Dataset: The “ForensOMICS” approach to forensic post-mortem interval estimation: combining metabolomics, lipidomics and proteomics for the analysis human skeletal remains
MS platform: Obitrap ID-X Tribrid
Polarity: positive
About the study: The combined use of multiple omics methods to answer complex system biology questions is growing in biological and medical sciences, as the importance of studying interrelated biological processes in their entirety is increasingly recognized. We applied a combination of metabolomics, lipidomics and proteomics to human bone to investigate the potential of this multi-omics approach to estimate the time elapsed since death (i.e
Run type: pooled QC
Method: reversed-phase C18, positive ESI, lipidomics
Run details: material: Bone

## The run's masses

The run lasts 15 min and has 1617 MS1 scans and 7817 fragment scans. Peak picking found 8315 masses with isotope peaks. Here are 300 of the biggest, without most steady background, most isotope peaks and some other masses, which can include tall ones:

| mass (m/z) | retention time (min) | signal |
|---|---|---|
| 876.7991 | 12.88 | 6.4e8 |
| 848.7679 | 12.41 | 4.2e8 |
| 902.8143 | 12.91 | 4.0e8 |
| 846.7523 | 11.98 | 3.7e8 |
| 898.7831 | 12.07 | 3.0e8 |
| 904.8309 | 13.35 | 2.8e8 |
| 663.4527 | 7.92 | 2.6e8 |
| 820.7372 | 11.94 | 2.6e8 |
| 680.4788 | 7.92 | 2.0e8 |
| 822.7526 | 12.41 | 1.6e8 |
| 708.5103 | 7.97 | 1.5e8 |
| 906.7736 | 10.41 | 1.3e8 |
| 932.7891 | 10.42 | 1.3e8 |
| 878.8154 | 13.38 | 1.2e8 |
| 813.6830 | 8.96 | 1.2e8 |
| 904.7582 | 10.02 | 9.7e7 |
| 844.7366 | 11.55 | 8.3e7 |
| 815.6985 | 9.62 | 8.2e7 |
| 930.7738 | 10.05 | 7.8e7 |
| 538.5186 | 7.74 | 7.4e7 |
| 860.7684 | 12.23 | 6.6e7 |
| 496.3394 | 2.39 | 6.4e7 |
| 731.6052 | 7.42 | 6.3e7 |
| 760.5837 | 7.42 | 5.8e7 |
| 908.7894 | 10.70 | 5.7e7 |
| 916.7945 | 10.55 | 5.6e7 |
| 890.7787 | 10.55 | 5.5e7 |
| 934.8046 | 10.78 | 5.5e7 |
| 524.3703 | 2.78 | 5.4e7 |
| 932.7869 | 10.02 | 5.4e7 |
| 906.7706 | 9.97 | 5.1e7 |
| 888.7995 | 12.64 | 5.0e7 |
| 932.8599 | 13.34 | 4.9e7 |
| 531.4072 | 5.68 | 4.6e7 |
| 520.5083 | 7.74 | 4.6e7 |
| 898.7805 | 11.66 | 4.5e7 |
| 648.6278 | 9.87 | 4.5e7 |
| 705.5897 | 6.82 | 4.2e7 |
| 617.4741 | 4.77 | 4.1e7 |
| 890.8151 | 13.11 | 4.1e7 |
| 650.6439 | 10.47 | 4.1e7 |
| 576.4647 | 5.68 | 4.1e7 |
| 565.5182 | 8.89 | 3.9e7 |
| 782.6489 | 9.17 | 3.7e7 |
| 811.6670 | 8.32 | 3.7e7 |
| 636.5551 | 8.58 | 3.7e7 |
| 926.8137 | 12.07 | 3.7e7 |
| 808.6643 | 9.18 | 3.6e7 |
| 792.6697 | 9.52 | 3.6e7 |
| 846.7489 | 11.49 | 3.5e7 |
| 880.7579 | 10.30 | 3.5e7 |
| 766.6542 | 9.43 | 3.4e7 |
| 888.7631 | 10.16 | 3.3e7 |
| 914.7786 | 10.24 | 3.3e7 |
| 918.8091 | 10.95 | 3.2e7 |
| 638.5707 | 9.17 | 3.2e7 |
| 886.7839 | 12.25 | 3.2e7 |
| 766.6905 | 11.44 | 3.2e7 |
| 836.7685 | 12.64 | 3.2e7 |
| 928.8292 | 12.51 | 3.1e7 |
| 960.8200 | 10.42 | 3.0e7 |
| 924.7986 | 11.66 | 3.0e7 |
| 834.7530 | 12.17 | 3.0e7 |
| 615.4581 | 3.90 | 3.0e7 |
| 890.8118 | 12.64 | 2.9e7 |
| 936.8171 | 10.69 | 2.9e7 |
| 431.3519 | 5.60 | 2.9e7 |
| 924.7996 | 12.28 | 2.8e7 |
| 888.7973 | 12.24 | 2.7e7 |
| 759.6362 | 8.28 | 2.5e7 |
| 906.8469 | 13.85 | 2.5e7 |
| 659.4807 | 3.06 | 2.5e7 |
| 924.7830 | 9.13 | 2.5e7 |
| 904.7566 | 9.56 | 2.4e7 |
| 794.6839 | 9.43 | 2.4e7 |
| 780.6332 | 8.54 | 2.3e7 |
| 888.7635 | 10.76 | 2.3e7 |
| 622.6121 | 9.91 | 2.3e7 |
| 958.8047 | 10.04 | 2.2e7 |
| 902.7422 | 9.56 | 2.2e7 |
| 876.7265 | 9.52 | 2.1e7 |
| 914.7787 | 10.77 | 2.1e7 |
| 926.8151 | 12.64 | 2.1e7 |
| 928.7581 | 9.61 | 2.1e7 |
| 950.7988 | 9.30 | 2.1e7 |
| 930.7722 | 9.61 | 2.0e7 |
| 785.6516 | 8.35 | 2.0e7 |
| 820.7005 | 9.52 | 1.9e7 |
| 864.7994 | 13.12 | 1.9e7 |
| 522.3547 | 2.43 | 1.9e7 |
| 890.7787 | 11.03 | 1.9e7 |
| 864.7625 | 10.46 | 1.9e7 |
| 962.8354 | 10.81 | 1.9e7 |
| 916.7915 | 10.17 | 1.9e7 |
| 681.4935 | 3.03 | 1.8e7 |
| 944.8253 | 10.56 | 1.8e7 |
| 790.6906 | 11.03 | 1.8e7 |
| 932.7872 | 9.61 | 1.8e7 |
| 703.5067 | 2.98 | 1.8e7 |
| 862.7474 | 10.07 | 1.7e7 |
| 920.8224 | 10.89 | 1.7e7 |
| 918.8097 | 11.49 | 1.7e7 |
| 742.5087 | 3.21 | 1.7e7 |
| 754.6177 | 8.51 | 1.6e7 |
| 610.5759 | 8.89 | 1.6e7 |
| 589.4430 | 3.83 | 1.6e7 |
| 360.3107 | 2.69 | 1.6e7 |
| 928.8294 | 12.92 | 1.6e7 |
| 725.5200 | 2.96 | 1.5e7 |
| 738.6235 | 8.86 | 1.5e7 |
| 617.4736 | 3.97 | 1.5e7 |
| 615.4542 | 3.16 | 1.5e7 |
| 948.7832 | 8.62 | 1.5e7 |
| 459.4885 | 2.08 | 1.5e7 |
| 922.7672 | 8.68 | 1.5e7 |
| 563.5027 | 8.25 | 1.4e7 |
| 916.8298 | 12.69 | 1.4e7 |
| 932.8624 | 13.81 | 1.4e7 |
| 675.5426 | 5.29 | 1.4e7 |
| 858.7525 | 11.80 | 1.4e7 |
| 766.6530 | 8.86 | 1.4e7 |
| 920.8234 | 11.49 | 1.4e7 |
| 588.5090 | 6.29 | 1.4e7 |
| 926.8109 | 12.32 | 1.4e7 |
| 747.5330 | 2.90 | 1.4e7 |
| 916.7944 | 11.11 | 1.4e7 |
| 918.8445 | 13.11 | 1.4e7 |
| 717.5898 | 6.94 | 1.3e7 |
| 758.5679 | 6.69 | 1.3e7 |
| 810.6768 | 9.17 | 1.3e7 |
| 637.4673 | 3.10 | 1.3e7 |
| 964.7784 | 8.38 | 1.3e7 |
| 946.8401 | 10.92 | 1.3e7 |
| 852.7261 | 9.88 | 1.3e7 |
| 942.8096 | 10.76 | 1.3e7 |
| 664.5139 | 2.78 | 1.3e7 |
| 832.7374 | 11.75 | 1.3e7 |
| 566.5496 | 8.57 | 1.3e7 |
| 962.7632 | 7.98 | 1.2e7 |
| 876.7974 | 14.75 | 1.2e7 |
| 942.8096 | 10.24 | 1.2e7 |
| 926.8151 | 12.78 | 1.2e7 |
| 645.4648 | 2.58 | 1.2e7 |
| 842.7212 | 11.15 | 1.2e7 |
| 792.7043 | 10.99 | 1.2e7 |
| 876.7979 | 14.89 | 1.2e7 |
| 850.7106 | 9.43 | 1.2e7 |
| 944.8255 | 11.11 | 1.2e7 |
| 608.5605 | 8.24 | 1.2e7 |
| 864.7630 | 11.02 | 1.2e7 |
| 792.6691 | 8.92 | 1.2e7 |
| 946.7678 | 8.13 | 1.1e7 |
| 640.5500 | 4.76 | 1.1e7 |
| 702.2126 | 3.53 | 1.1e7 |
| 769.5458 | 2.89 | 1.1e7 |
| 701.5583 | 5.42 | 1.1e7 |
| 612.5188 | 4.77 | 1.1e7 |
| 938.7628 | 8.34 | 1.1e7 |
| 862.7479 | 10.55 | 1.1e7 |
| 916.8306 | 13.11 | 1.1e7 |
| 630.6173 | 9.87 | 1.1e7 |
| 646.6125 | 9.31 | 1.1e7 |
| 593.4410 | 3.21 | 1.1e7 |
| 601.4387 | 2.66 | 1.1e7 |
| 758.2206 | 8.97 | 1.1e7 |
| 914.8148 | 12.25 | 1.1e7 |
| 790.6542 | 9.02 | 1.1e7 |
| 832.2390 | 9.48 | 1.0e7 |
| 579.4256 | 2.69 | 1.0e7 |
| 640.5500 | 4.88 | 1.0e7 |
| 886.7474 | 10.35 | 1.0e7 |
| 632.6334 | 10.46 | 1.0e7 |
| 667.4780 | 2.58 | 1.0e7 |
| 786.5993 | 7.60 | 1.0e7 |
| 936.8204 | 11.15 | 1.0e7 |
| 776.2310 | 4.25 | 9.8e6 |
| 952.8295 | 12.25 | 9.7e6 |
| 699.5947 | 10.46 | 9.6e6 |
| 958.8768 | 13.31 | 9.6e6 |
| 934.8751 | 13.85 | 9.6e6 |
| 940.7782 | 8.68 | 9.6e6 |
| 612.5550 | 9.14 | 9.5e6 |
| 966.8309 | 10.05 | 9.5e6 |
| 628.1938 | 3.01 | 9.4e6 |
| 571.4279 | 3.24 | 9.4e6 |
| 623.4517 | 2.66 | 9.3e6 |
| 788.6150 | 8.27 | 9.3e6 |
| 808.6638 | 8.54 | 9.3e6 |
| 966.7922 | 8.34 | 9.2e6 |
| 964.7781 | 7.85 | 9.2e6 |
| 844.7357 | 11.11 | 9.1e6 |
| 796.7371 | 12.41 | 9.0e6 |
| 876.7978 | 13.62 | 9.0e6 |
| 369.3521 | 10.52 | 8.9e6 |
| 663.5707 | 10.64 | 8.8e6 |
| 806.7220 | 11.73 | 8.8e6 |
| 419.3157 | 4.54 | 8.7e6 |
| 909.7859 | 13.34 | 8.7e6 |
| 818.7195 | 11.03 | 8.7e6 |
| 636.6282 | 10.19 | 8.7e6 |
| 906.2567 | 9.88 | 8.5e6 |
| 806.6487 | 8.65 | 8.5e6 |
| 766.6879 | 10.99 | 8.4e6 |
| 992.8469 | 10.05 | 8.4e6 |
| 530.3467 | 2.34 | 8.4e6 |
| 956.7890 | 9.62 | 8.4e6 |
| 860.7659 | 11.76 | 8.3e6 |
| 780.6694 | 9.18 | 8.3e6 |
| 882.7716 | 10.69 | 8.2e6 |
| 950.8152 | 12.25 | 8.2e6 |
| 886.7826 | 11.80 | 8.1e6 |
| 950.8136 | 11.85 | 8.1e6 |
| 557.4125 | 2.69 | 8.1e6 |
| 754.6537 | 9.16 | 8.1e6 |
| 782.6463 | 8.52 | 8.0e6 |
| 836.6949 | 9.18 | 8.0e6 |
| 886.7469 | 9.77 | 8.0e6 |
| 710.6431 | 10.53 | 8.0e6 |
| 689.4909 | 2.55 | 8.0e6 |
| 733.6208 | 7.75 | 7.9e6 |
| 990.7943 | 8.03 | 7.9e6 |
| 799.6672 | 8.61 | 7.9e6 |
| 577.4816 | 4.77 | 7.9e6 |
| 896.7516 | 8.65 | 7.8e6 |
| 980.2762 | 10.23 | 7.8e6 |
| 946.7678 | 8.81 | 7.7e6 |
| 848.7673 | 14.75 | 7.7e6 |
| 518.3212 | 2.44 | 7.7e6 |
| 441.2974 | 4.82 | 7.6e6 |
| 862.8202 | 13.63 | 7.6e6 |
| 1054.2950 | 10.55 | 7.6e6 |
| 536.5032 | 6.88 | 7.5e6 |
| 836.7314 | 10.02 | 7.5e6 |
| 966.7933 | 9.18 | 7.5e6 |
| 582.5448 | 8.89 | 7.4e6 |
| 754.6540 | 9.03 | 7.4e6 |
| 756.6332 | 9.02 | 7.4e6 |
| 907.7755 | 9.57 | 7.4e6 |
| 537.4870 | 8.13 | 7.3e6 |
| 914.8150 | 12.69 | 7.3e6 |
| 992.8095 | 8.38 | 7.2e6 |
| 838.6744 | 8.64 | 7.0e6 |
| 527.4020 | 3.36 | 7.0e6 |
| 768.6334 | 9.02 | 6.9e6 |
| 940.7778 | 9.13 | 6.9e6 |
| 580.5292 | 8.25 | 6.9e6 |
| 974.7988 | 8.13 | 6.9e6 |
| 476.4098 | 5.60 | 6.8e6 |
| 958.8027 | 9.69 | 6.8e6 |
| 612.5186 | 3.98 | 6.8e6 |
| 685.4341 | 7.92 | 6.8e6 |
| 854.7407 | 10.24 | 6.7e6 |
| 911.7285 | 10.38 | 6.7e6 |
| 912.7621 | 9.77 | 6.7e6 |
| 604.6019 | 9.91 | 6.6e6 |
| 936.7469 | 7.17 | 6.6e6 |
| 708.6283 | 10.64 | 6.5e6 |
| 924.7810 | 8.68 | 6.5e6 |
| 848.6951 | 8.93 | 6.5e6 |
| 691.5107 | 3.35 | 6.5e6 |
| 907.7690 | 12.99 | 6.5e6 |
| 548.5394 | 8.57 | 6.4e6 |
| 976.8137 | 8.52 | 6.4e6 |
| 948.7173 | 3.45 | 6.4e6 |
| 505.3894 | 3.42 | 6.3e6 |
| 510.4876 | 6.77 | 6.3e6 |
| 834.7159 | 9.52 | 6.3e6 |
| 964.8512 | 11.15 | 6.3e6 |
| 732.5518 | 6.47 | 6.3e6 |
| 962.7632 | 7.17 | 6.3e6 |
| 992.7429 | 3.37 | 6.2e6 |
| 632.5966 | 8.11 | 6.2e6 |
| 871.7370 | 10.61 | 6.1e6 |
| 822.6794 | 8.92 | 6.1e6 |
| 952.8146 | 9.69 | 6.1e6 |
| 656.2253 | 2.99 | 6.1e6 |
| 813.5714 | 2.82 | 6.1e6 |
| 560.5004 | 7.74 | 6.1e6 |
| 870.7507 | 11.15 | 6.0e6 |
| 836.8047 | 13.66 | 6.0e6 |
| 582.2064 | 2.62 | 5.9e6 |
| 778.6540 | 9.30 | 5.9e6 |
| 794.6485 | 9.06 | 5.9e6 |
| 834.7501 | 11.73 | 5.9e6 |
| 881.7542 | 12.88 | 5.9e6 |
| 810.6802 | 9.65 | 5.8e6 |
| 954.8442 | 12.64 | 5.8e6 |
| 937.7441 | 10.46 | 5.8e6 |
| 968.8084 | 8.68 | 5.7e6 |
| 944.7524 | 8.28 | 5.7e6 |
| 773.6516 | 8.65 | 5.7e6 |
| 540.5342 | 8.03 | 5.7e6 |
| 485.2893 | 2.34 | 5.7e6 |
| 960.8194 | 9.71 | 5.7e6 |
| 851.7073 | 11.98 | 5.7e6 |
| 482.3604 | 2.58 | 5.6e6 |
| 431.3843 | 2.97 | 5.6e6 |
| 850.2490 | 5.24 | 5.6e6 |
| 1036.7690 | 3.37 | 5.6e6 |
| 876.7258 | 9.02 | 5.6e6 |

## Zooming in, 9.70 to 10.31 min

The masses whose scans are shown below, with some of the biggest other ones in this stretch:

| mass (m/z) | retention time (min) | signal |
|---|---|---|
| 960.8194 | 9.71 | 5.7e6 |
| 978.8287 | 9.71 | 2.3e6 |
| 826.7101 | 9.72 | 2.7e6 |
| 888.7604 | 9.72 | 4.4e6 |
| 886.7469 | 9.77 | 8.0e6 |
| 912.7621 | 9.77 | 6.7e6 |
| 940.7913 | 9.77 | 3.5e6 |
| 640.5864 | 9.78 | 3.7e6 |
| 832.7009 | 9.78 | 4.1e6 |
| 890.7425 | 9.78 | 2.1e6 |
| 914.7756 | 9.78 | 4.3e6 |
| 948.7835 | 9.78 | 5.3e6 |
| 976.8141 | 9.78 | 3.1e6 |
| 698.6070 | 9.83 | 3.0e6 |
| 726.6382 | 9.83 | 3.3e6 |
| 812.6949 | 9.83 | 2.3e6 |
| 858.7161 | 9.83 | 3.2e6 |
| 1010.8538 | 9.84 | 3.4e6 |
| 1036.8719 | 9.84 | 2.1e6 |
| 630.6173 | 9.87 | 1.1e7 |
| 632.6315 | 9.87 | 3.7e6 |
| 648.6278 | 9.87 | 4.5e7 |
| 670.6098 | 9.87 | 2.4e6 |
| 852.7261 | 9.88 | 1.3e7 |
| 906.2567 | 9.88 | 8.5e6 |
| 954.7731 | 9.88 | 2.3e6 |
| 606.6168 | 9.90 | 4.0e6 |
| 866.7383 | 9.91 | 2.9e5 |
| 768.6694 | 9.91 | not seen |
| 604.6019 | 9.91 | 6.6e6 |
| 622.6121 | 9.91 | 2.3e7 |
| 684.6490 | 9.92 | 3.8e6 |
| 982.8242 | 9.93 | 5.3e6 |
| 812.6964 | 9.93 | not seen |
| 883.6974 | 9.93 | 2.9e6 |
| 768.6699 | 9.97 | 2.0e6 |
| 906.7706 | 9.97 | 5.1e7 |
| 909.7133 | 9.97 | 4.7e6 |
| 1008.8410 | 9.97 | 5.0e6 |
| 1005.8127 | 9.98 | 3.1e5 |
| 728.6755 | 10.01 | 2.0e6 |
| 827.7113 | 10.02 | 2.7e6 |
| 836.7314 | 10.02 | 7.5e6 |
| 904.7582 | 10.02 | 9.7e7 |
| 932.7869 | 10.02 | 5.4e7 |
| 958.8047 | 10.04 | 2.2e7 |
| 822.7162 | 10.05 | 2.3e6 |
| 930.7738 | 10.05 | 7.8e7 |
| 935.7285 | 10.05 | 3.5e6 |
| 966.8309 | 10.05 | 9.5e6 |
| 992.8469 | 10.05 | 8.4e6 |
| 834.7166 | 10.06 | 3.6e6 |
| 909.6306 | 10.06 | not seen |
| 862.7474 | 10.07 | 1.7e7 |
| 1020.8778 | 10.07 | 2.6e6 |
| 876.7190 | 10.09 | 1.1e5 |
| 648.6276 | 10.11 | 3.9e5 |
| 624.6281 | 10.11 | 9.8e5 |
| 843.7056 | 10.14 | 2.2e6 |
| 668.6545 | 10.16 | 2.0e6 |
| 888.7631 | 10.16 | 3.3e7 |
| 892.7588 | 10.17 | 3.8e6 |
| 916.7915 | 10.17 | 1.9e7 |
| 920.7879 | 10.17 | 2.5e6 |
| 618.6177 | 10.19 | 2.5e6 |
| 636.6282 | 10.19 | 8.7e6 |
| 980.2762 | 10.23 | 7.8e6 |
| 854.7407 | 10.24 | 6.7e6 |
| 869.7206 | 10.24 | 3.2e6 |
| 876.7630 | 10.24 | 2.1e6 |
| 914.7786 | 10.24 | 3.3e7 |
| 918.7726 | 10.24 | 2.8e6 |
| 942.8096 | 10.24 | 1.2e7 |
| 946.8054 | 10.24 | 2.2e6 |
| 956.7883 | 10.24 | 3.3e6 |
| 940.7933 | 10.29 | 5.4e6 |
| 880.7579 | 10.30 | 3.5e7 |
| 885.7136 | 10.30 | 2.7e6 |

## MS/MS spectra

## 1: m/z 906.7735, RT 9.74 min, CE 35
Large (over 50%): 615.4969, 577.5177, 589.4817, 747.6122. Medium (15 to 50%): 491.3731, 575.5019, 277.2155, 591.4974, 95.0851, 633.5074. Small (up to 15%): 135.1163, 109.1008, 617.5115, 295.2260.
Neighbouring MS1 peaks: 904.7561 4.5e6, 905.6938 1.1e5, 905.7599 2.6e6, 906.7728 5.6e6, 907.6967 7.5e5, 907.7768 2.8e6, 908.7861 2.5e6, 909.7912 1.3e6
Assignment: C55H100O8, [M+NH4]+: TG 52:3;O2 or an isomer (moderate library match).

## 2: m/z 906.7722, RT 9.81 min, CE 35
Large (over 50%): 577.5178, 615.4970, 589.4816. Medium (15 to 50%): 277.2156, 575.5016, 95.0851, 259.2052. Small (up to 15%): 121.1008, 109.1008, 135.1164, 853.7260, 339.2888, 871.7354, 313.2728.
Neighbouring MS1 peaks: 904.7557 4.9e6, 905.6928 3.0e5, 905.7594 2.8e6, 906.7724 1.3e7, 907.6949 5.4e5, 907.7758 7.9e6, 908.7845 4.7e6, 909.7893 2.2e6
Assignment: Tentative: TG 52:3;O2 (C55H100O8, [M+NH4]+). Only the total of carbons and double bonds is known. (triacylglycerol)

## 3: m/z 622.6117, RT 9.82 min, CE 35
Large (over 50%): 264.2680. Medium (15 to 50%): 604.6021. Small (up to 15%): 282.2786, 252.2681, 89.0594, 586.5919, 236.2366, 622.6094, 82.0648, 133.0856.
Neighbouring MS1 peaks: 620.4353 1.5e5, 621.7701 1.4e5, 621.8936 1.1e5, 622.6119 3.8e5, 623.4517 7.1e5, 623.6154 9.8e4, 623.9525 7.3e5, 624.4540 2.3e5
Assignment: Cer 18:1;O2/22:0, C40H79NO3, [M+H]+; ceramide by its class-specific fragments.

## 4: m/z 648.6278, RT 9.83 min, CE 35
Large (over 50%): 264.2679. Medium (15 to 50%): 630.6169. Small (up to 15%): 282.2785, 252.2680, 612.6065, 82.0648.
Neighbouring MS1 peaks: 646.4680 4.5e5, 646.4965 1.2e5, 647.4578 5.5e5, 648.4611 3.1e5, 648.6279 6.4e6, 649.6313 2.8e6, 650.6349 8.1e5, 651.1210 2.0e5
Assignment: ceramide; Cer 18:1;O2/24:1; C42H81NO3; [M+H]+.

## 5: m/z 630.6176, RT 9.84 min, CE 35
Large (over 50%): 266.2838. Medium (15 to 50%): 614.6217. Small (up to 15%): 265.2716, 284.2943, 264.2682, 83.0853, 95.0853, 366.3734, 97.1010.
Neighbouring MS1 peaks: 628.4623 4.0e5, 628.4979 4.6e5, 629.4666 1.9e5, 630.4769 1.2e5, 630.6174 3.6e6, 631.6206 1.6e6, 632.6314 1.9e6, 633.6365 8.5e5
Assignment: Elutes with scan 4, whose fragments include this mass, so it may be a piece formed before the scan. Without that clue: Ion formula C42H80NO2+; adduct and structure open. (p = 0.94)

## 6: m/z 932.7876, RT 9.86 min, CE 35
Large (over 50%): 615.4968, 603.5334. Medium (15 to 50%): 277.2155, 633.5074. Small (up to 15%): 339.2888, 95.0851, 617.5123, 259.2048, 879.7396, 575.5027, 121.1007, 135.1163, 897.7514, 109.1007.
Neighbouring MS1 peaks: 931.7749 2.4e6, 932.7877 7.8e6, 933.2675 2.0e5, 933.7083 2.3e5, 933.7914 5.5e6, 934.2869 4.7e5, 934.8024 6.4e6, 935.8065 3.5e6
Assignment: Best ion formula, uncertain: C57H106NO8+.

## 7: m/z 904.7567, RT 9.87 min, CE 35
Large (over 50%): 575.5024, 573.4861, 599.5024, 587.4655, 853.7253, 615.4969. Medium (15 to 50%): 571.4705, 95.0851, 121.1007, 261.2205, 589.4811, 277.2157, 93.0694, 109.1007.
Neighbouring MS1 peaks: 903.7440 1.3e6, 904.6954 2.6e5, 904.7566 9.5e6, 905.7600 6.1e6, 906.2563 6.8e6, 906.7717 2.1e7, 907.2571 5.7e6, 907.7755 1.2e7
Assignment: Best ion formula, uncertain: C55H102NO8+.

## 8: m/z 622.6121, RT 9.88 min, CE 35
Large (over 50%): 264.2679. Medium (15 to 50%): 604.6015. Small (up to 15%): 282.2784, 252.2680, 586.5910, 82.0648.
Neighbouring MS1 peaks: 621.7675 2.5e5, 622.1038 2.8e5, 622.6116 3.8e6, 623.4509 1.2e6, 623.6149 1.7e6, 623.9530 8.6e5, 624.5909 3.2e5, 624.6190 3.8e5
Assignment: ceramide; Cer 18:1;O2/22:0; C40H79NO3; [M+H]+.

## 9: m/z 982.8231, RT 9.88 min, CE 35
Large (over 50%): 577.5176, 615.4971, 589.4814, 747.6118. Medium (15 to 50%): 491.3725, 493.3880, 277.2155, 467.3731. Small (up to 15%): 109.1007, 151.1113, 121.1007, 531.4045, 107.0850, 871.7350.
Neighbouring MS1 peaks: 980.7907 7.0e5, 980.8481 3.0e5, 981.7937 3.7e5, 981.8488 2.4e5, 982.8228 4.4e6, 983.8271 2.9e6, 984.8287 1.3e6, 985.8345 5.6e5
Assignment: Fragments with one fitting formula: 151.1113 C10H15O+, 121.1007 C9H13+, 109.1007 C8H13+, 107.0850 C8H11+. Formula: undetermined. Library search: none.

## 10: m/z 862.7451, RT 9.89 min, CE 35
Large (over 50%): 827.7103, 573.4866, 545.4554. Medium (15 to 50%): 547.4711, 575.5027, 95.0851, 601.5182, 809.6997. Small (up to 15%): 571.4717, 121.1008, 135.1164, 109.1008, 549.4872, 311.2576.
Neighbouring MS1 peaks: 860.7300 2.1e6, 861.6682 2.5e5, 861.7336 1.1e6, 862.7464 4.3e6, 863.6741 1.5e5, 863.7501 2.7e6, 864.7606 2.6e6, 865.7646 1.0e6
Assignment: Best ion formula, uncertain: C53H100NO7+.

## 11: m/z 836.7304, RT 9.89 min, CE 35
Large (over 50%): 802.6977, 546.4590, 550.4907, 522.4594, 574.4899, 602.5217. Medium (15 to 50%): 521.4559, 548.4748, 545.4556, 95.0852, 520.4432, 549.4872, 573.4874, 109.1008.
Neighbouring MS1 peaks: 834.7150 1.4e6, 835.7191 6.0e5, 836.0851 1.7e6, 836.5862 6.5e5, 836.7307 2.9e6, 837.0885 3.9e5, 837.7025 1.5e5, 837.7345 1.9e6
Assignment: Ion formula C51H98NO7+; adduct and structure open.

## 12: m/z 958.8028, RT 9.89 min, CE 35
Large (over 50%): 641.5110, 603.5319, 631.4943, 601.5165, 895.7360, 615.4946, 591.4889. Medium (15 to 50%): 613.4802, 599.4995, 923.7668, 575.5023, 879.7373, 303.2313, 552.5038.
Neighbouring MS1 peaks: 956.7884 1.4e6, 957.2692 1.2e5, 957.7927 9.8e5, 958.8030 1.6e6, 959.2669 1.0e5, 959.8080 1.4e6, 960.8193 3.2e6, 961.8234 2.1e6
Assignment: Precursor loses H2O + NH3 to 923.7668. Best ion formula, uncertain: C59H108NO8+.

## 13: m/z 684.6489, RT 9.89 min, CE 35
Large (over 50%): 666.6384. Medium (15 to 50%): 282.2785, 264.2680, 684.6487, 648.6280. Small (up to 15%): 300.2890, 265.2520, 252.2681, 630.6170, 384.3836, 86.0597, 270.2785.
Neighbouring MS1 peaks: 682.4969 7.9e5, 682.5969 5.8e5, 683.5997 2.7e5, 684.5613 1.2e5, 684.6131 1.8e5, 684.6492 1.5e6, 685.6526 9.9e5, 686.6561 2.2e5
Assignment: Ion formula C42H86NO5+; adduct and structure open. (p = 1.00)

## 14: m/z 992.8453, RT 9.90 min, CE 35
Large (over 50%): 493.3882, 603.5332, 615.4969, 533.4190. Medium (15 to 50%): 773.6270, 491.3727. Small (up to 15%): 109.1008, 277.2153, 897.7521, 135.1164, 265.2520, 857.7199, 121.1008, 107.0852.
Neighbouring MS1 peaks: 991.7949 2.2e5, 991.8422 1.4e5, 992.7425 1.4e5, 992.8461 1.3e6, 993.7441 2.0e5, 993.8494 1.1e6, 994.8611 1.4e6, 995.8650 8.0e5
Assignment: Fragments with one fitting formula: 135.1164 C10H15+, 121.1008 C9H13+, 109.1008 C8H13+, 107.0852 C8H11+. Formula: undetermined. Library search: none.

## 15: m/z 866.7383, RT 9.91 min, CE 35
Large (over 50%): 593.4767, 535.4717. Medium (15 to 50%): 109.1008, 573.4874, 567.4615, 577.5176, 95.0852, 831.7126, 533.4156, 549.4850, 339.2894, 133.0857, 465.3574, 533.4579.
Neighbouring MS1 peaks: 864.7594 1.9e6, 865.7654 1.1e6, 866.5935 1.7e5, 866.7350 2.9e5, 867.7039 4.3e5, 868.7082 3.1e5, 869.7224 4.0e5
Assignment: Best ion formula, uncertain: C52H100NO8+.

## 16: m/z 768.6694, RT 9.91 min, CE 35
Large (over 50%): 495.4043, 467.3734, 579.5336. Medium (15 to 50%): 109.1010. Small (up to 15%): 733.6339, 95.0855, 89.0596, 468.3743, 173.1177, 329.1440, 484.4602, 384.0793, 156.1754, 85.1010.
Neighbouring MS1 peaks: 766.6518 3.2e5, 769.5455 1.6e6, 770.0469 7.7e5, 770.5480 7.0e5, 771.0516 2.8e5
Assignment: Best ion formula, uncertain: C46H90NO7+.

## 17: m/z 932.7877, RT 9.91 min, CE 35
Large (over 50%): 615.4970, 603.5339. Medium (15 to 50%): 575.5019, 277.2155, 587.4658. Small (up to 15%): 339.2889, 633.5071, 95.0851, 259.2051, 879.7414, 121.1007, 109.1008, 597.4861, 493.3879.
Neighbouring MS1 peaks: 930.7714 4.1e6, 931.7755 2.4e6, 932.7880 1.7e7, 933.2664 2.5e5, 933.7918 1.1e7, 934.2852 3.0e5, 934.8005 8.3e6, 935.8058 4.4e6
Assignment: Best ion formula, uncertain: C57H106NO8+.

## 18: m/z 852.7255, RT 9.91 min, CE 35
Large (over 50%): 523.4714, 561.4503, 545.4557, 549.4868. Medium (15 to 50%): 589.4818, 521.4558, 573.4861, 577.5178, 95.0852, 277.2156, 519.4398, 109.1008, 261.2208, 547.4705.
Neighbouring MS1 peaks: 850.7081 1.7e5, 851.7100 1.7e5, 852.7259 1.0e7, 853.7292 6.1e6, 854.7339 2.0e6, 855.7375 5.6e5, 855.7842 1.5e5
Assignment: Likely formula C51H94O8 ([M+NH4]+, ion C51H98NO8+). (p = 0.82)

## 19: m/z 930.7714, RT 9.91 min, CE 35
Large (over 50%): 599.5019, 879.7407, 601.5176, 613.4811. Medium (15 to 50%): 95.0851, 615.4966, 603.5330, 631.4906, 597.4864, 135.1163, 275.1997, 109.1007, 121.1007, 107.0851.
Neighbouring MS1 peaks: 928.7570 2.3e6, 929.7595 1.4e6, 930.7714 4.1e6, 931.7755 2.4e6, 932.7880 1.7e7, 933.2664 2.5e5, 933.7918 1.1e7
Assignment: Best ion formula, uncertain: C57H104NO8+.

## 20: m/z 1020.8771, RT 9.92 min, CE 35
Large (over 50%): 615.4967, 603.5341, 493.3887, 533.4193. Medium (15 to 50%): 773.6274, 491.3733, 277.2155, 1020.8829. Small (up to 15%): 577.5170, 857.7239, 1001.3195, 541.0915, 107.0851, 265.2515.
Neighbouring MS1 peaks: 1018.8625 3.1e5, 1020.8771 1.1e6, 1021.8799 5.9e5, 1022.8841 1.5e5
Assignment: Fragments with one fitting formula: 107.0851 C8H11+. Formula: undetermined. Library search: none.

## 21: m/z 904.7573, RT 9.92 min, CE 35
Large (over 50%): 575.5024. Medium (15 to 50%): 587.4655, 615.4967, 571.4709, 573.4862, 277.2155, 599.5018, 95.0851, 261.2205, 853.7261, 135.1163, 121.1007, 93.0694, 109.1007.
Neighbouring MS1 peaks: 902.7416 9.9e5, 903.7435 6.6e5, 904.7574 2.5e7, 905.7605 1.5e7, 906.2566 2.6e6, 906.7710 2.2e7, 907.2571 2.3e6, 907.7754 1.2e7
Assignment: Best ion formula, uncertain: C55H102NO8+.

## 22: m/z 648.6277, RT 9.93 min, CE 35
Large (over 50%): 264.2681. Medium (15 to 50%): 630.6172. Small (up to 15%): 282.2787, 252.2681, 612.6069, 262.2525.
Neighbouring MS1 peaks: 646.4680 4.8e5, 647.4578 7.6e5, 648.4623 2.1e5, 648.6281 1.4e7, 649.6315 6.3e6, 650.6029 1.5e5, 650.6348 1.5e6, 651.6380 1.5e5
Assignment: Level 3: Cer 18:1;O2/24:1 | C42H81NO3 | [M+H]+.

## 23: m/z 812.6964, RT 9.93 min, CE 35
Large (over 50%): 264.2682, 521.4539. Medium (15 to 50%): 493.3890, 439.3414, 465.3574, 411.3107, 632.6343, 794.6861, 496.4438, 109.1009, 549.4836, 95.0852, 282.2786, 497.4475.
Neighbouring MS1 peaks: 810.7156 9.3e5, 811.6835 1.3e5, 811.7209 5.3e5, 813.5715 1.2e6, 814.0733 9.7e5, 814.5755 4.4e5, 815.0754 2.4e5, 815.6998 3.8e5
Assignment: The fragments point to hexosylceramide: HexCer 18:1;O2/24:0, C48H93NO8, [M+H]+.

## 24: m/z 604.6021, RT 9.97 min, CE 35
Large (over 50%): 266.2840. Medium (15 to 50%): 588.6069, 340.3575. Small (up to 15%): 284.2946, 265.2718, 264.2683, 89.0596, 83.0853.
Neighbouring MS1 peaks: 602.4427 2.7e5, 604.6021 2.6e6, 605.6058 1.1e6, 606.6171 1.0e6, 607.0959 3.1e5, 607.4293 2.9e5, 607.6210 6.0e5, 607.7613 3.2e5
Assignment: Elutes with scan 3, which has this ion among its fragments, so it may be a piece formed before the scan. Going by this scan only: Ion formula C40H78NO2+; adduct and structure open. (p = 0.93)

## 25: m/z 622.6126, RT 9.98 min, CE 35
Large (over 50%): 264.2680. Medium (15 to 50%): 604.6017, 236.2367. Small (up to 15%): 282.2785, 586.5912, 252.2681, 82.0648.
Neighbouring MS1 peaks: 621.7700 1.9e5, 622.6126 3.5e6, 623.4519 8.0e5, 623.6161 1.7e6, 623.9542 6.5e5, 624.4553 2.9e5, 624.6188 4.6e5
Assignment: [M+H]+ of Cer 18:1;O2/22:0, C40H79NO3 (rule-based lipid annotation).

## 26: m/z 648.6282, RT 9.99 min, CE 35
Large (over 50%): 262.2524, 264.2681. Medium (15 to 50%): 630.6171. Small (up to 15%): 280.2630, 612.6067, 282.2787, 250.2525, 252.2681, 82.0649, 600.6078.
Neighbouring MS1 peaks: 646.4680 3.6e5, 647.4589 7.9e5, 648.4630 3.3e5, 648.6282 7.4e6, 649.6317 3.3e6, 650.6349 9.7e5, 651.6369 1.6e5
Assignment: Fragments are those of a ceramide. Mass fits Cer 42:2;O2, C42H81NO3, as [M+H]+.

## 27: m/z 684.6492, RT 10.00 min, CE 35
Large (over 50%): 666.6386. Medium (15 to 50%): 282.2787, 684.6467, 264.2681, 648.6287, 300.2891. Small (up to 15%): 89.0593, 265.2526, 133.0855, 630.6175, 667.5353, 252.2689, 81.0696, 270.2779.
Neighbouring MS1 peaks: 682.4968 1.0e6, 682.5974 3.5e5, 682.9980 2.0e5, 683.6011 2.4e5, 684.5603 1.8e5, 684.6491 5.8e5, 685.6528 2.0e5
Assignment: Likely formula C42H85NO5 ([M+H]+, ion C42H86NO5+). (p = 0.96)

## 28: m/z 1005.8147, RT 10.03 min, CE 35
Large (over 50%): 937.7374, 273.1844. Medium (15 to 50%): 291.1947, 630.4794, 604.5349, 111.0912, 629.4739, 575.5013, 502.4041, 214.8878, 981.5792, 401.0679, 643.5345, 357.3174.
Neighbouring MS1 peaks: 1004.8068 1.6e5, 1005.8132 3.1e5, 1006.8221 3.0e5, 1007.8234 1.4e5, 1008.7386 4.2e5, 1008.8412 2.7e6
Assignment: Fragments with one fitting formula: 111.0912 C6H11N2+. Formula: undetermined. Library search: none.

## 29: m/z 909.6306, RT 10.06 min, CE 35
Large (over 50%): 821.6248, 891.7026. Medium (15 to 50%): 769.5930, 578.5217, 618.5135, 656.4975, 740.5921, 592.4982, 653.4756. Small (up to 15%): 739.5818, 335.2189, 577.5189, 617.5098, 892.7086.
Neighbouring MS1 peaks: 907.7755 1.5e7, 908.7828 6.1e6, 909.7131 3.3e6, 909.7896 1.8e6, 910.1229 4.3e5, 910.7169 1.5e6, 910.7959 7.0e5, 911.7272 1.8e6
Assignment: Formula: undetermined. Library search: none.

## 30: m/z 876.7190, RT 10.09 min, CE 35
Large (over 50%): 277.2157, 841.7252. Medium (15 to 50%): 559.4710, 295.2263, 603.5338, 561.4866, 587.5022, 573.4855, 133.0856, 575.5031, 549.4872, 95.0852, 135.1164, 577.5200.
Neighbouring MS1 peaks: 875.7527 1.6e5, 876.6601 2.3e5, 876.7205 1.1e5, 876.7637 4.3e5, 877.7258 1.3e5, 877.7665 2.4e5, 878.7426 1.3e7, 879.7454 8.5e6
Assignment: Fragments with one fitting formula: 135.1164 C10H15+, 133.0856 C6H13O3+, 95.0852 C7H11+. Formula: undetermined. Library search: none. The spectrum may be mixed.

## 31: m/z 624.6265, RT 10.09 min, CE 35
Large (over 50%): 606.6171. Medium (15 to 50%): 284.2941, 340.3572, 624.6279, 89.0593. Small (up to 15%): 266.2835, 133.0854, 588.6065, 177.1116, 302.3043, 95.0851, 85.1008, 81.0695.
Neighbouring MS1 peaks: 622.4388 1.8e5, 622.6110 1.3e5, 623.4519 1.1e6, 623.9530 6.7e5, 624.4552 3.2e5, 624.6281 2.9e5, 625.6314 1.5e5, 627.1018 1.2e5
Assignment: Cer 40:0;O2, C40H81NO3, [M+H]+ (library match).

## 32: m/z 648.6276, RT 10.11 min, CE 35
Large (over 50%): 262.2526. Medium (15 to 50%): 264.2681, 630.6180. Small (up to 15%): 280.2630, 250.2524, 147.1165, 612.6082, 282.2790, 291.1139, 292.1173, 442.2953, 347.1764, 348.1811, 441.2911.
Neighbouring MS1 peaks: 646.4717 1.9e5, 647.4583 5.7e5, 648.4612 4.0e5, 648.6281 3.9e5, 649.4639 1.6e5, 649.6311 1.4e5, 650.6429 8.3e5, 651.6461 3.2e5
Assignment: Likely formula C42H81NO3 ([M+H]+, ion C42H82NO3+). (p = 0.94)

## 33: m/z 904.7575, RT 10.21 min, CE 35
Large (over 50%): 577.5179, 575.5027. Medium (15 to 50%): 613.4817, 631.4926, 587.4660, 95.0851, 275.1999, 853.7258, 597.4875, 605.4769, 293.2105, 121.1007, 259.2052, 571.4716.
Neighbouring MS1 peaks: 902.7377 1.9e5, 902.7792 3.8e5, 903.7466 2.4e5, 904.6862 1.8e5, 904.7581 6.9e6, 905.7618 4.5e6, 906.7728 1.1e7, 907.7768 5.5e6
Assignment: [M+NH4]+ of C55H98O8. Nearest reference: TG 52:4;O2; the fit is partial. Sum composition; the individual chains are not resolved.

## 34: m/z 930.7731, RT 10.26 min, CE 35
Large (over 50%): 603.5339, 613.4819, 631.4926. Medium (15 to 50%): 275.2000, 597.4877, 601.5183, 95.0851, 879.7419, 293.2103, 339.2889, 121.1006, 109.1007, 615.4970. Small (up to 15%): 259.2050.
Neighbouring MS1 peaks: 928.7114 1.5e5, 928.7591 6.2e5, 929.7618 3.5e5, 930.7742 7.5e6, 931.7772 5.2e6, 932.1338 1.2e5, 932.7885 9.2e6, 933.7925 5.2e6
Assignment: Best ion formula, uncertain: C57H104NO8+.

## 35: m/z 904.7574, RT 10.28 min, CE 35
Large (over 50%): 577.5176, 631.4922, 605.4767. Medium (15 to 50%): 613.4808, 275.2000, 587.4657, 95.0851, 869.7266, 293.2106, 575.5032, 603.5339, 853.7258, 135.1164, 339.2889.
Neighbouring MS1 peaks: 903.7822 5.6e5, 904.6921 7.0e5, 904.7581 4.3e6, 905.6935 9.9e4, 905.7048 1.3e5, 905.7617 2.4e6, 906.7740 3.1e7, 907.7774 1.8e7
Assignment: Best ion formula, uncertain: C55H102NO8+.

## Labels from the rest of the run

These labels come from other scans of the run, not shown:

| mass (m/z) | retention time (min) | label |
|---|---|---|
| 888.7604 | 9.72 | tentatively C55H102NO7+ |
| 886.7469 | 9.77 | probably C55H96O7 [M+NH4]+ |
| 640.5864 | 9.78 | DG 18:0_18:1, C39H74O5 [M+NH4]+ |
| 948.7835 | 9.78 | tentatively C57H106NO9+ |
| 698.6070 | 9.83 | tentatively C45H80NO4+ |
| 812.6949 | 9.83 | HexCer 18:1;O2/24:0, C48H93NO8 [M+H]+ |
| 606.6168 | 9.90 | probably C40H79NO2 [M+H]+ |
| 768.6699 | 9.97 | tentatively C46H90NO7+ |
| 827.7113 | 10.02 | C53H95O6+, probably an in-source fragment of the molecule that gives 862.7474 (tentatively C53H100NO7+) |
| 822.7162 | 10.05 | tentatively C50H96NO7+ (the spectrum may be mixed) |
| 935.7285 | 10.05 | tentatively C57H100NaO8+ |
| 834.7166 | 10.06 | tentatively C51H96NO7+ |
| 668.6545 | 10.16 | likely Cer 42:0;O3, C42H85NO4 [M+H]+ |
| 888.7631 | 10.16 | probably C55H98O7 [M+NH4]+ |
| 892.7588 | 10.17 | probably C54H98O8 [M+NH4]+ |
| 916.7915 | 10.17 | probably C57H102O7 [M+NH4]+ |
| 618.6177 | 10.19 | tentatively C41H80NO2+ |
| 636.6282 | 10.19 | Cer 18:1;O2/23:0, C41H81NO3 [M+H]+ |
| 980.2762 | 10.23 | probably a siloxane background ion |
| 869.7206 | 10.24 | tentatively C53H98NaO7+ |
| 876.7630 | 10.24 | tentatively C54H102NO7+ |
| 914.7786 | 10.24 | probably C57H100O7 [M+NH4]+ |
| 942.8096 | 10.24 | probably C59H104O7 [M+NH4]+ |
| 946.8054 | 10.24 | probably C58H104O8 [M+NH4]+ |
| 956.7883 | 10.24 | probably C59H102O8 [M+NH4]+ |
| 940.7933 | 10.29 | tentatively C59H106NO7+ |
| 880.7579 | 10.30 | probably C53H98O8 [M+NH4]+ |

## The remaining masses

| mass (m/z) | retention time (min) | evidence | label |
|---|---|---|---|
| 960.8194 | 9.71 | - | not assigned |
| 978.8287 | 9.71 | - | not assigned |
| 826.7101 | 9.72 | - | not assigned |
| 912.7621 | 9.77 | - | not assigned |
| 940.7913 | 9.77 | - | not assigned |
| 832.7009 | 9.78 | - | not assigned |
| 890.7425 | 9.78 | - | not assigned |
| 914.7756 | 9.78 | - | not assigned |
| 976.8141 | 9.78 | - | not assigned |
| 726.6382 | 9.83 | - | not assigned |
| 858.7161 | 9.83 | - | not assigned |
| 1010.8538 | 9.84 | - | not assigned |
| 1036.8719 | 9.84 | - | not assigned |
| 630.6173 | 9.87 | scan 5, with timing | C42H80NO2+, probably an in-source fragment of the molecule that gives 648.6278 (Cer 18:1;O2/24:1) |
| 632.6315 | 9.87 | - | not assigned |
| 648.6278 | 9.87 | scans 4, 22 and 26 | Cer 18:1;O2/24:1, C42H81NO3 [M+H]+ |
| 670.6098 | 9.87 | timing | probably [M+Na]+ of the molecule that gives 648.6278 (Cer 18:1;O2/24:1) |
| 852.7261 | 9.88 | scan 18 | probably C51H94O8 [M+NH4]+ |
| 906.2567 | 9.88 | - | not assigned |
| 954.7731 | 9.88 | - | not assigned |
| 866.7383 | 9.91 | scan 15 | tentatively C52H100NO8+ |
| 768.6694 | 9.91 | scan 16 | tentatively C46H90NO7+ (not in the survey scan, so doubtful) |
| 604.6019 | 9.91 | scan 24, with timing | C40H78NO2+, probably an in-source fragment of the molecule that gives 622.6121 (Cer 18:1;O2/22:0) |
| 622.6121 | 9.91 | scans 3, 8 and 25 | Cer 18:1;O2/22:0, C40H79NO3 [M+H]+ |
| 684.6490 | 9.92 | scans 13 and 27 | probably C42H85NO5 [M+H]+ |
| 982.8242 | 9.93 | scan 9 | not assigned |
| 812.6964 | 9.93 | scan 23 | HexCer 18:1;O2/24:0, C48H93NO8 [M+H]+ (not in the survey scan, so doubtful) |
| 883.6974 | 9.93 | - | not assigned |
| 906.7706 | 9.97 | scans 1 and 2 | tentatively TG 52:3;O2 or an isomer, C55H100O8 [M+NH4]+ |
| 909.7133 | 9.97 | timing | probably [M+Na]+ of the molecule that gives 904.7582 (tentatively TG 52:4;O2 or an isomer) |
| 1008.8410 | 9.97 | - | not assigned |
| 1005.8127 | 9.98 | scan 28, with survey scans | probably an isotope peak of 1004.8074 |
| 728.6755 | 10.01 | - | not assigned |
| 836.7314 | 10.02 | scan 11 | probably C51H98NO7+ |
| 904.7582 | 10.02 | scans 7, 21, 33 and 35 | tentatively TG 52:4;O2 or an isomer, C55H98O8 [M+NH4]+ |
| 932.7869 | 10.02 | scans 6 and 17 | tentatively C57H106NO8+ |
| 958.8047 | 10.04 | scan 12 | tentatively C59H108NO8+ |
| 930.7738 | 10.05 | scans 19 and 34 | tentatively C57H104NO8+ |
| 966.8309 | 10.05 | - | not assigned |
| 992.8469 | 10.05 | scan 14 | not assigned |
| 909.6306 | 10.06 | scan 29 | not assigned |
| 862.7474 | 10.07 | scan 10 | tentatively C53H100NO7+ |
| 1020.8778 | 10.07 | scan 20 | not assigned |
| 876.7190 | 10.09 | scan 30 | not assigned |
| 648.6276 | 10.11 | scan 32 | probably C42H81NO3 [M+H]+ |
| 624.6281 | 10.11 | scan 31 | putatively Cer 40:0;O2, C40H81NO3 [M+H]+ |
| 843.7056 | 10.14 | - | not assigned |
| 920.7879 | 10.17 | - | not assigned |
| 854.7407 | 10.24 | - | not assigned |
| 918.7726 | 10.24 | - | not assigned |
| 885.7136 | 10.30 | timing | probably [M+Na]+ of the molecule that gives 880.7579 (C53H98O8) |

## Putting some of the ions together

- At 9.87 min, 3 masses probably come from one molecule, Cer 18:1;O2/24:1 (C42H81NO3): 648.6278 [M+H]+, 670.6098 [M+Na]+ and 630.6173 fragment.
- At 9.91 min, 2 masses probably come from one molecule, Cer 18:1;O2/22:0 (C40H79NO3): 622.6121 [M+H]+ and 604.6019 fragment.
- At 10.02 min, 2 masses probably come from one molecule, tentatively TG 52:4;O2 or an isomer (C55H98O8): 904.7582 [M+NH4]+ and 909.7133 [M+Na]+.
- At 10.30 min, 2 masses probably come from one molecule, C53H98O8: 880.7579 [M+NH4]+ and 885.7136 [M+Na]+.